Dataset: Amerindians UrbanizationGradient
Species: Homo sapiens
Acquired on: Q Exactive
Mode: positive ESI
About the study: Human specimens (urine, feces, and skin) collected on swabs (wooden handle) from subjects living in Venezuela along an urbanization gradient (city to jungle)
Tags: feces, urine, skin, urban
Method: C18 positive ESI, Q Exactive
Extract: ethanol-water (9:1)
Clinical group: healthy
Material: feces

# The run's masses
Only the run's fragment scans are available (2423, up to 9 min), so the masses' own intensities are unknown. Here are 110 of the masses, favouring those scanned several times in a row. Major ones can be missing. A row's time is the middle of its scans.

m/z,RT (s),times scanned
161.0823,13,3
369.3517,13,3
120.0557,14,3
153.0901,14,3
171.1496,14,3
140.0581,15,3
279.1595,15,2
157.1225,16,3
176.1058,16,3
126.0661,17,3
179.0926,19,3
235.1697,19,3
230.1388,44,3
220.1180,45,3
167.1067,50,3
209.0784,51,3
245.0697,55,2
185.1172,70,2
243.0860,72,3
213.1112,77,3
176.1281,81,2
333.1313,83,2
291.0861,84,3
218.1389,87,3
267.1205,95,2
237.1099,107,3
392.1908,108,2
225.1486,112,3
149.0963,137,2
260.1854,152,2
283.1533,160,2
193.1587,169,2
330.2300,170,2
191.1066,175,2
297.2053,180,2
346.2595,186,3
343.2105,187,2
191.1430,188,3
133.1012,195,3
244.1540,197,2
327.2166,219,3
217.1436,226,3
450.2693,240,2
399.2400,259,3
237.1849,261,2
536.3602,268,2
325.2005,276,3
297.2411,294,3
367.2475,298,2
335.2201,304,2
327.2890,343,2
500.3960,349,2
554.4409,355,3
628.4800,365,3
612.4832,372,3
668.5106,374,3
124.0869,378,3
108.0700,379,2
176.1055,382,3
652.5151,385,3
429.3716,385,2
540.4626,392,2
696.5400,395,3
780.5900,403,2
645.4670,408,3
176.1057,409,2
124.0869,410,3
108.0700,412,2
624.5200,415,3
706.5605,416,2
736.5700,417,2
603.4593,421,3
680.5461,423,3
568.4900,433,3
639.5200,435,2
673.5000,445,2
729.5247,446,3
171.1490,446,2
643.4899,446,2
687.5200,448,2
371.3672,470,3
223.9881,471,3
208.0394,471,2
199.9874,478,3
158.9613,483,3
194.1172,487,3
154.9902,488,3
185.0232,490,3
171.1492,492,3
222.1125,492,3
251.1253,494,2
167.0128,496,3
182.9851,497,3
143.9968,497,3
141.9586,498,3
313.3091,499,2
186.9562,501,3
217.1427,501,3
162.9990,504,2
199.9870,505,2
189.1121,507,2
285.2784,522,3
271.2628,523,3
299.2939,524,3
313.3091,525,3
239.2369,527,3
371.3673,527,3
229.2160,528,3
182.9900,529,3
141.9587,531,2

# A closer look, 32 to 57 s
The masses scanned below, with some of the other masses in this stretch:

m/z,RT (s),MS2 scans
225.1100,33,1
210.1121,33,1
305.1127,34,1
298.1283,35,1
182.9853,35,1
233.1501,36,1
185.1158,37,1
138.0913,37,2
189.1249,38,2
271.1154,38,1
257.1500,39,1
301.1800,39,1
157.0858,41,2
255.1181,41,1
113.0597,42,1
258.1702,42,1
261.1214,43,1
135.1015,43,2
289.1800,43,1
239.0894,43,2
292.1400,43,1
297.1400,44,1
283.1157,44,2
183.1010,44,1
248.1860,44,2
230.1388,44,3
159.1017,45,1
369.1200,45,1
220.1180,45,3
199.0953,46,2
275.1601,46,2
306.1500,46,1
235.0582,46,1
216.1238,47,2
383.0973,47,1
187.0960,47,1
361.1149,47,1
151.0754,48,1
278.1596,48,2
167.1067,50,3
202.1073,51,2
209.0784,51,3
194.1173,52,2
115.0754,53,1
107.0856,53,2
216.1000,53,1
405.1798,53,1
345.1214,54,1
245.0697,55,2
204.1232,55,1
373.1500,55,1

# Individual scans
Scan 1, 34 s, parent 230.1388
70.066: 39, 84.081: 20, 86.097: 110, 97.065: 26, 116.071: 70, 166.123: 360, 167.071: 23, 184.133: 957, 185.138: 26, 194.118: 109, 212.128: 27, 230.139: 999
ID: Ion C11H20NO4+, likely [M+H]+ of C11H19NO4; structure open. Estimated probability 0.95.

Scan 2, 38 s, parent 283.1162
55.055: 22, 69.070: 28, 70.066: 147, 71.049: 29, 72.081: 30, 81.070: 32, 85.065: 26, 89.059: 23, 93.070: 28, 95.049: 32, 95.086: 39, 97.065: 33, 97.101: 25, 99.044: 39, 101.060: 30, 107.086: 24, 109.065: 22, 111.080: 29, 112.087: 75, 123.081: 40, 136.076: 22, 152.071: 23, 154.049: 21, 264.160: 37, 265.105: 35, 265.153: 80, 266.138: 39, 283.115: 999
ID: Mass differences fit H2O to 265.105. Small ions: 112.087 C5H10N3+, 99.044 C5H7O2+, 95.086 C7H11+, 81.070 C6H9+, 70.066 C4H8N+. Commonly read as 70.066 (proline immonium), though other structures fit.

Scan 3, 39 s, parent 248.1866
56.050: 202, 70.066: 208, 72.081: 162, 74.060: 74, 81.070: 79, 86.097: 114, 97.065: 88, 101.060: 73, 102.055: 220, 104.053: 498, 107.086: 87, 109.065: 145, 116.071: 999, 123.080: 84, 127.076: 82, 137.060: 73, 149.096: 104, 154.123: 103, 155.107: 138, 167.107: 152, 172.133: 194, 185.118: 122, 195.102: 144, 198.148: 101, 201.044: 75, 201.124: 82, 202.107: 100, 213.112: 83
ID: Ion formula probably C12H26NO4+. This scan alone may not settle the call. Estimated probability 0.73.

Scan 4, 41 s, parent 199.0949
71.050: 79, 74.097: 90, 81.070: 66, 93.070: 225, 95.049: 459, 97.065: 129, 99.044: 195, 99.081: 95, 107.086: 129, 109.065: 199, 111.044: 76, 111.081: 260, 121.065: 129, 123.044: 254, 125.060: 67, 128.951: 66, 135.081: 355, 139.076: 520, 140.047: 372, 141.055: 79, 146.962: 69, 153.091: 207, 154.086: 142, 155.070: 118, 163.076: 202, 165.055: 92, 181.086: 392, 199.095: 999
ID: Small ions: 123.044 C7H7O2+, 111.081 C7H11O+, 109.065 C7H9O+, 99.044 C5H7O2+, 93.070 C7H9+.

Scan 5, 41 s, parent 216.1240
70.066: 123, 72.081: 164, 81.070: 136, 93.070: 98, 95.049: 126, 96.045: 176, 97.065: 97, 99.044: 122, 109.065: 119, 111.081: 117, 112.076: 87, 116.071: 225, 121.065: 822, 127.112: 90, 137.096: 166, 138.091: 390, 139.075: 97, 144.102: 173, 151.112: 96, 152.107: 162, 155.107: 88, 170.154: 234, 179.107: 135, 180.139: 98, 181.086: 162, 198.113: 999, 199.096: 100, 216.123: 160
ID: Mass differences fit H2O to 198.113, H2O + NH3 to 181.086, CH2O2 + H2O to 152.107, C6H10O4 to 70.066. Ion C10H18NO4+, likely [M+H]+ of C10H17NO4; structure open. Estimated probability 0.86.

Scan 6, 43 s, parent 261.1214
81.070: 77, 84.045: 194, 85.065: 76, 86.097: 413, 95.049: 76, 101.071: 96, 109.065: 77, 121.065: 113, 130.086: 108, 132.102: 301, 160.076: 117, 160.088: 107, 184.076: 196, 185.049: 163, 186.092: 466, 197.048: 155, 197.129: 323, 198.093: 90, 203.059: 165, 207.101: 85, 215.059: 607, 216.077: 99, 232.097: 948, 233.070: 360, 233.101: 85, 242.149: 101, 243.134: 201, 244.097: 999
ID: Small ions: 101.071 C4H9N2O+, 86.097 C5H12N+, 85.065 C5H9O+, 84.045 C4H6NO+, 81.070 C6H9+. Commonly read as 84.045 (glutamate or glutamine fragment), though other structures fit.

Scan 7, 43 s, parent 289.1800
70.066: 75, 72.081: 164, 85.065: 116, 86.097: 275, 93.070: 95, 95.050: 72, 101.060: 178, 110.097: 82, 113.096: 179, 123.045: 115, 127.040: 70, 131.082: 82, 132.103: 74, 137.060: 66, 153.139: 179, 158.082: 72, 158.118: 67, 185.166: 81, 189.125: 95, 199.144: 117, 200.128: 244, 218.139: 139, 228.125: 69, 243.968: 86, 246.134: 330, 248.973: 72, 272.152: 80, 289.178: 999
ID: Small ions: 153.139 C9H17N2+, 113.096 C7H13O+, 101.060 C5H9O2+, 86.097 C5H12N+, 72.081 C4H10N+. Commonly read as 86.097 (leucine or isoleucine immonium), though other structures fit.

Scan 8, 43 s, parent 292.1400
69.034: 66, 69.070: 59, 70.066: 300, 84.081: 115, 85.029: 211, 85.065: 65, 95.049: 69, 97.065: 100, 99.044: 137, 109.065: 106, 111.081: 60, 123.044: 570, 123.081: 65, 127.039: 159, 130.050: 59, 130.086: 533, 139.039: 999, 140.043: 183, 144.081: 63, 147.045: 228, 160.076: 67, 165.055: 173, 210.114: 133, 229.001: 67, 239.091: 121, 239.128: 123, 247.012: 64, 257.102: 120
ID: Mass differences fit C6H10O5 to 130.086. Small ions: 127.039 C6H7O3+, 99.044 C5H7O2+, 85.029 C4H5O2+, 84.081 C5H10N+, 70.066 C4H8N+. Commonly read as 70.066 (proline immonium), though other structures fit.

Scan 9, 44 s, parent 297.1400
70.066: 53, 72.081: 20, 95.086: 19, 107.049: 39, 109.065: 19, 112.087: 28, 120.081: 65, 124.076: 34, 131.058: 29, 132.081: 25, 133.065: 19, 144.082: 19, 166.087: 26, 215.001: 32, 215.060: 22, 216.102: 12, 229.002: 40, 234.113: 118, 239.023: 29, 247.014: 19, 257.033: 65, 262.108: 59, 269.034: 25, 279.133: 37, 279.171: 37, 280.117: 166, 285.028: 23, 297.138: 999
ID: Small ions: 132.081 C9H10N+, 124.076 C7H10NO+, 120.081 C8H10N+, 72.081 C4H10N+, 70.066 C4H8N+. Commonly read as 120.081 (phenylalanine immonium), 70.066 (proline immonium), though other structures fit.

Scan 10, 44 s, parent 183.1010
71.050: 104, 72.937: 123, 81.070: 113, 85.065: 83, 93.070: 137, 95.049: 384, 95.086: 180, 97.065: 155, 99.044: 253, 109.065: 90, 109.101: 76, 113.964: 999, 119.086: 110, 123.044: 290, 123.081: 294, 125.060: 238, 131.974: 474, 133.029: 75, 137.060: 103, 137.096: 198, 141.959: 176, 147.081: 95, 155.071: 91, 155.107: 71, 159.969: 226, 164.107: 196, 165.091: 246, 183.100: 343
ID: Mass differences fit H2O to 165.091, CH2O2 to 137.096, C2H6O to 137.060, CH2O2 + H2O to 119.086. Ion C10H15O3+, likely [M+H]+ of C10H14O3; structure open. Estimated probability 0.80.

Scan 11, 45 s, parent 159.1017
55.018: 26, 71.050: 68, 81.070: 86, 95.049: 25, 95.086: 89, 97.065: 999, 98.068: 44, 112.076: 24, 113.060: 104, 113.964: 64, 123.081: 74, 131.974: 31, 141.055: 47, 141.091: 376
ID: Ion C8H15O3+, likely [M+H]+ of C8H14O3; structure open. Estimated probability 0.93.

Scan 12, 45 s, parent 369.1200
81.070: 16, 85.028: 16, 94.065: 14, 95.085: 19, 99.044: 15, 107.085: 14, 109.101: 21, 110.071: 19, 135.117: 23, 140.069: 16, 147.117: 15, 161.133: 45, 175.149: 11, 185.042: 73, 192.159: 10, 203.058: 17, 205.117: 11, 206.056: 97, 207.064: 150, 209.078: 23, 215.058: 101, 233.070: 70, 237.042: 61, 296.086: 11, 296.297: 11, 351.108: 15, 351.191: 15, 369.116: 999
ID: Small ions: 161.133 C12H17+, 109.101 C8H13+, 95.085 C7H11+, 85.028 C4H5O2+, 81.070 C6H9+. Formula candidates: C18H17N4O5+, score 0.51. Top candidate: [M+H]+ of C18H16N4O5.

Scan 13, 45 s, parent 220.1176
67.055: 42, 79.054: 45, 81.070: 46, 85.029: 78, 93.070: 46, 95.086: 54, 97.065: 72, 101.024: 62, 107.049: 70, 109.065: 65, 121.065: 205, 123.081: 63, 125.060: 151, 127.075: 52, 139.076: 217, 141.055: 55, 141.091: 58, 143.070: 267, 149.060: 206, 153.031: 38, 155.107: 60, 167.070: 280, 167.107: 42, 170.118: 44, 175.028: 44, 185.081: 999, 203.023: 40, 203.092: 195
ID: Composition C9H18NO5+; not identified further. Estimated probability 1.00.

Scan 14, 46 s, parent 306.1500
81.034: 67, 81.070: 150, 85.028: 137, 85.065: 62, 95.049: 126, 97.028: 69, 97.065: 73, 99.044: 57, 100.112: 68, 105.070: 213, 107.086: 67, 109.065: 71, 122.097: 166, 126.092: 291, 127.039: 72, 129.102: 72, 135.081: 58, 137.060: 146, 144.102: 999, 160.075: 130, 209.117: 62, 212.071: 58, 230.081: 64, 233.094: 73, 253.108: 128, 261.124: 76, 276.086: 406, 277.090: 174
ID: Small ions: 126.092 C7H12NO+, 122.097 C8H12N+, 105.070 C8H9+, 85.028 C4H5O2+, 81.070 C6H9+.

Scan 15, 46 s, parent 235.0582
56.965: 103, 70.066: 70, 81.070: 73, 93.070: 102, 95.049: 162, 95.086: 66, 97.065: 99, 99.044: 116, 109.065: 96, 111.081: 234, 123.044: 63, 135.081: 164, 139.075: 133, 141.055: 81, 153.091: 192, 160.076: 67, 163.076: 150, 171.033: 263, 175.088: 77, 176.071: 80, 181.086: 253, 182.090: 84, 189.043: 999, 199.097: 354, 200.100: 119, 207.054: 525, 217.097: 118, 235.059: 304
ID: Ion formula probably C10H12NaO5+. This scan alone may not settle the call.

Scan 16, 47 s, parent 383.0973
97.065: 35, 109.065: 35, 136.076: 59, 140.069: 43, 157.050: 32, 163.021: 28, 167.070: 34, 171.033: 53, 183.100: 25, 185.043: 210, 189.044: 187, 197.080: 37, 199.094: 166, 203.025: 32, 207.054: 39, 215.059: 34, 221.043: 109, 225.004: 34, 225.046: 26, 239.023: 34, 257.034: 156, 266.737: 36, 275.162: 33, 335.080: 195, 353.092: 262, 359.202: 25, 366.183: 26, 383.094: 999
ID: Composition C15H20NaO10+; not identified further. This scan alone may not settle the call.

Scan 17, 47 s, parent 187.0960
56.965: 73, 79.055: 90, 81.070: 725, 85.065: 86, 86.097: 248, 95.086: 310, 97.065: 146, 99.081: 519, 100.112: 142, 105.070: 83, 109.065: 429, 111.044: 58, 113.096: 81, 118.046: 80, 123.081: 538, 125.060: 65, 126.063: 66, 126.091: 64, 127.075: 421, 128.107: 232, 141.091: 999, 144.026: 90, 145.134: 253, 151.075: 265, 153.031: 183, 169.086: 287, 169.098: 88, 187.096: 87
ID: Level 4: C9H14O4 | [M+H]+.

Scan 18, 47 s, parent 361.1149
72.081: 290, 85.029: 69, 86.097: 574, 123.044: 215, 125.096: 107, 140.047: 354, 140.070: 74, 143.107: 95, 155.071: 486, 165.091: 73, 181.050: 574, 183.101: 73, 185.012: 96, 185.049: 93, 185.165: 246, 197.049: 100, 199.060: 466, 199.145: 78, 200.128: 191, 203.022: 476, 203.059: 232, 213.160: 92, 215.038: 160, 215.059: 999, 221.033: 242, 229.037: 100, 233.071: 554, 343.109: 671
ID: Small ions: 155.071 C8H11O3+, 123.044 C7H7O2+, 86.097 C5H12N+, 85.029 C4H5O2+, 72.081 C4H10N+. Commonly read as 86.097 (leucine or isoleucine immonium), though other structures fit.

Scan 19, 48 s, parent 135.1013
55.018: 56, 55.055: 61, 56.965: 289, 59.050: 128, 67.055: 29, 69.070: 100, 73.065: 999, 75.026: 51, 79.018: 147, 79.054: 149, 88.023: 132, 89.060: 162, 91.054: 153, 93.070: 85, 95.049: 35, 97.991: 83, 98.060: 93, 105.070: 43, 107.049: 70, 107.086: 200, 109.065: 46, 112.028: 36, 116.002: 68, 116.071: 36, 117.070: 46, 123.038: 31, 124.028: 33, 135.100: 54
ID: Mass differences fit C2H6O to 89.060. Ion C6H15O3+, likely [M+H]+ of C6H14O3; structure open. Estimated probability 0.84.
Possible structures for C6H14O3 [M+H]+ (probability):
2-(2-Ethoxyethoxy)ethanol, CCOCCOCCO 34%
1,2,6-Hexanetriol, OCCCCC(O)CO 19%
1-(1-hydroxyethoxy)butan-2-ol, CCC(O)COC(C)O 5%
other 42%

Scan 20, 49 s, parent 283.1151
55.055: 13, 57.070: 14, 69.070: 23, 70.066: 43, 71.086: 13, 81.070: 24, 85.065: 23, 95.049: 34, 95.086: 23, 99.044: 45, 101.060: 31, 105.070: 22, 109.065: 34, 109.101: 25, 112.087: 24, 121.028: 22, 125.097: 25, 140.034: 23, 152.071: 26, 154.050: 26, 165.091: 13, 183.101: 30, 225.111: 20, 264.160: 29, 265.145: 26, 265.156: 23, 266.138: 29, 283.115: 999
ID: Small ions: 109.101 C8H13+, 95.086 C7H11+, 81.070 C6H9+, 70.066 C4H8N+, 69.070 C5H9+. Commonly read as 70.066 (proline immonium), though other structures fit.

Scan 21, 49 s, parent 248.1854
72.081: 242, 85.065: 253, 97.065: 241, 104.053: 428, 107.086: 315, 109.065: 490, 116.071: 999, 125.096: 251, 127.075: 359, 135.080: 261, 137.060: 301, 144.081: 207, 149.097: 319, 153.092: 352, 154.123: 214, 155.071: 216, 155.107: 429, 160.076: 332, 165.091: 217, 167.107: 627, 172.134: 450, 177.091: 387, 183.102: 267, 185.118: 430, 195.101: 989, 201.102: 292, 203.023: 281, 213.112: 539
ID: Ion formula probably C12H26NO4+. This scan alone may not settle the call. Estimated probability 0.89.

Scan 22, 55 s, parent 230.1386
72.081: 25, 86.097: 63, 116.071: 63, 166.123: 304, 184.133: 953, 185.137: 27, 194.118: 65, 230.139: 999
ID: Ion C11H20NO4+, likely [M+H]+ of C11H19NO4; structure open. Estimated probability 0.96. Likely class: Carboxylic acids and derivatives.

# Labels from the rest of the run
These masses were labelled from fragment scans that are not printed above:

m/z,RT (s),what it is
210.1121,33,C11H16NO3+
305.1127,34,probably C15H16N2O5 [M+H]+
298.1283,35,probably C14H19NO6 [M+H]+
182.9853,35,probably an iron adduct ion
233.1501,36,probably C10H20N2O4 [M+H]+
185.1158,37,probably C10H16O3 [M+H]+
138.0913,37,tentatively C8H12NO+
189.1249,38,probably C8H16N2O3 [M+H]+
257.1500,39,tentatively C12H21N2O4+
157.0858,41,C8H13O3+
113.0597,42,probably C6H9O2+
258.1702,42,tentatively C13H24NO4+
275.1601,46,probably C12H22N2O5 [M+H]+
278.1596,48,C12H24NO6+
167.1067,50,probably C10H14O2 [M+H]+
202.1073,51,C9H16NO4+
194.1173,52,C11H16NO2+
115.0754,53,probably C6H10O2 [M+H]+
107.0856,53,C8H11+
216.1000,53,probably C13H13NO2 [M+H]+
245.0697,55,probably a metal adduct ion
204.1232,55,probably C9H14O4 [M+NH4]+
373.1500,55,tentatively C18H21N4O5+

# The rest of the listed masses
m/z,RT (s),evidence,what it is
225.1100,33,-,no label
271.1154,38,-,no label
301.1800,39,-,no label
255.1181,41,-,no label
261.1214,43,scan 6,no label
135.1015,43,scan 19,probably C6H14O3 [M+H]+
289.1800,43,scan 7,no label
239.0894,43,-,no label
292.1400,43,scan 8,no label
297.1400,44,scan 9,no label
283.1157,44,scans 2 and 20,no label
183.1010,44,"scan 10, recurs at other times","probably C10H14O3 [M+H]+ (perhaps background, or a peak's tail)"
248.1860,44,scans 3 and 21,tentatively C12H26NO4+
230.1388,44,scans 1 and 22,probably C11H19NO4 [M+H]+
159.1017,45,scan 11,probably C8H14O3 [M+H]+
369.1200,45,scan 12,no label
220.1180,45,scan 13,C9H18NO5+
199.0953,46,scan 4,no label
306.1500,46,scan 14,no label
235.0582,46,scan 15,tentatively C10H12NaO5+
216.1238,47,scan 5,probably C10H17NO4 [M+H]+
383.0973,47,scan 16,probably C15H20NaO10+
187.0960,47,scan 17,probably C9H14O4 [M+H]+
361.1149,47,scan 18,no label
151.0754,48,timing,probably [M+H-2H2O]+ of the molecule that gives 187.0960 (C9H14O4)
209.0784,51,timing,probably [M+Na]+ of the molecule that gives 187.0960 (C9H14O4)
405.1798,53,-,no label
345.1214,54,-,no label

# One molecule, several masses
- At 47 s, 3 masses probably come from one molecule, C9H14O4: 187.0960 [M+H]+, 209.0784 [M+Na]+ and 151.0754 [M+H-2H2O]+.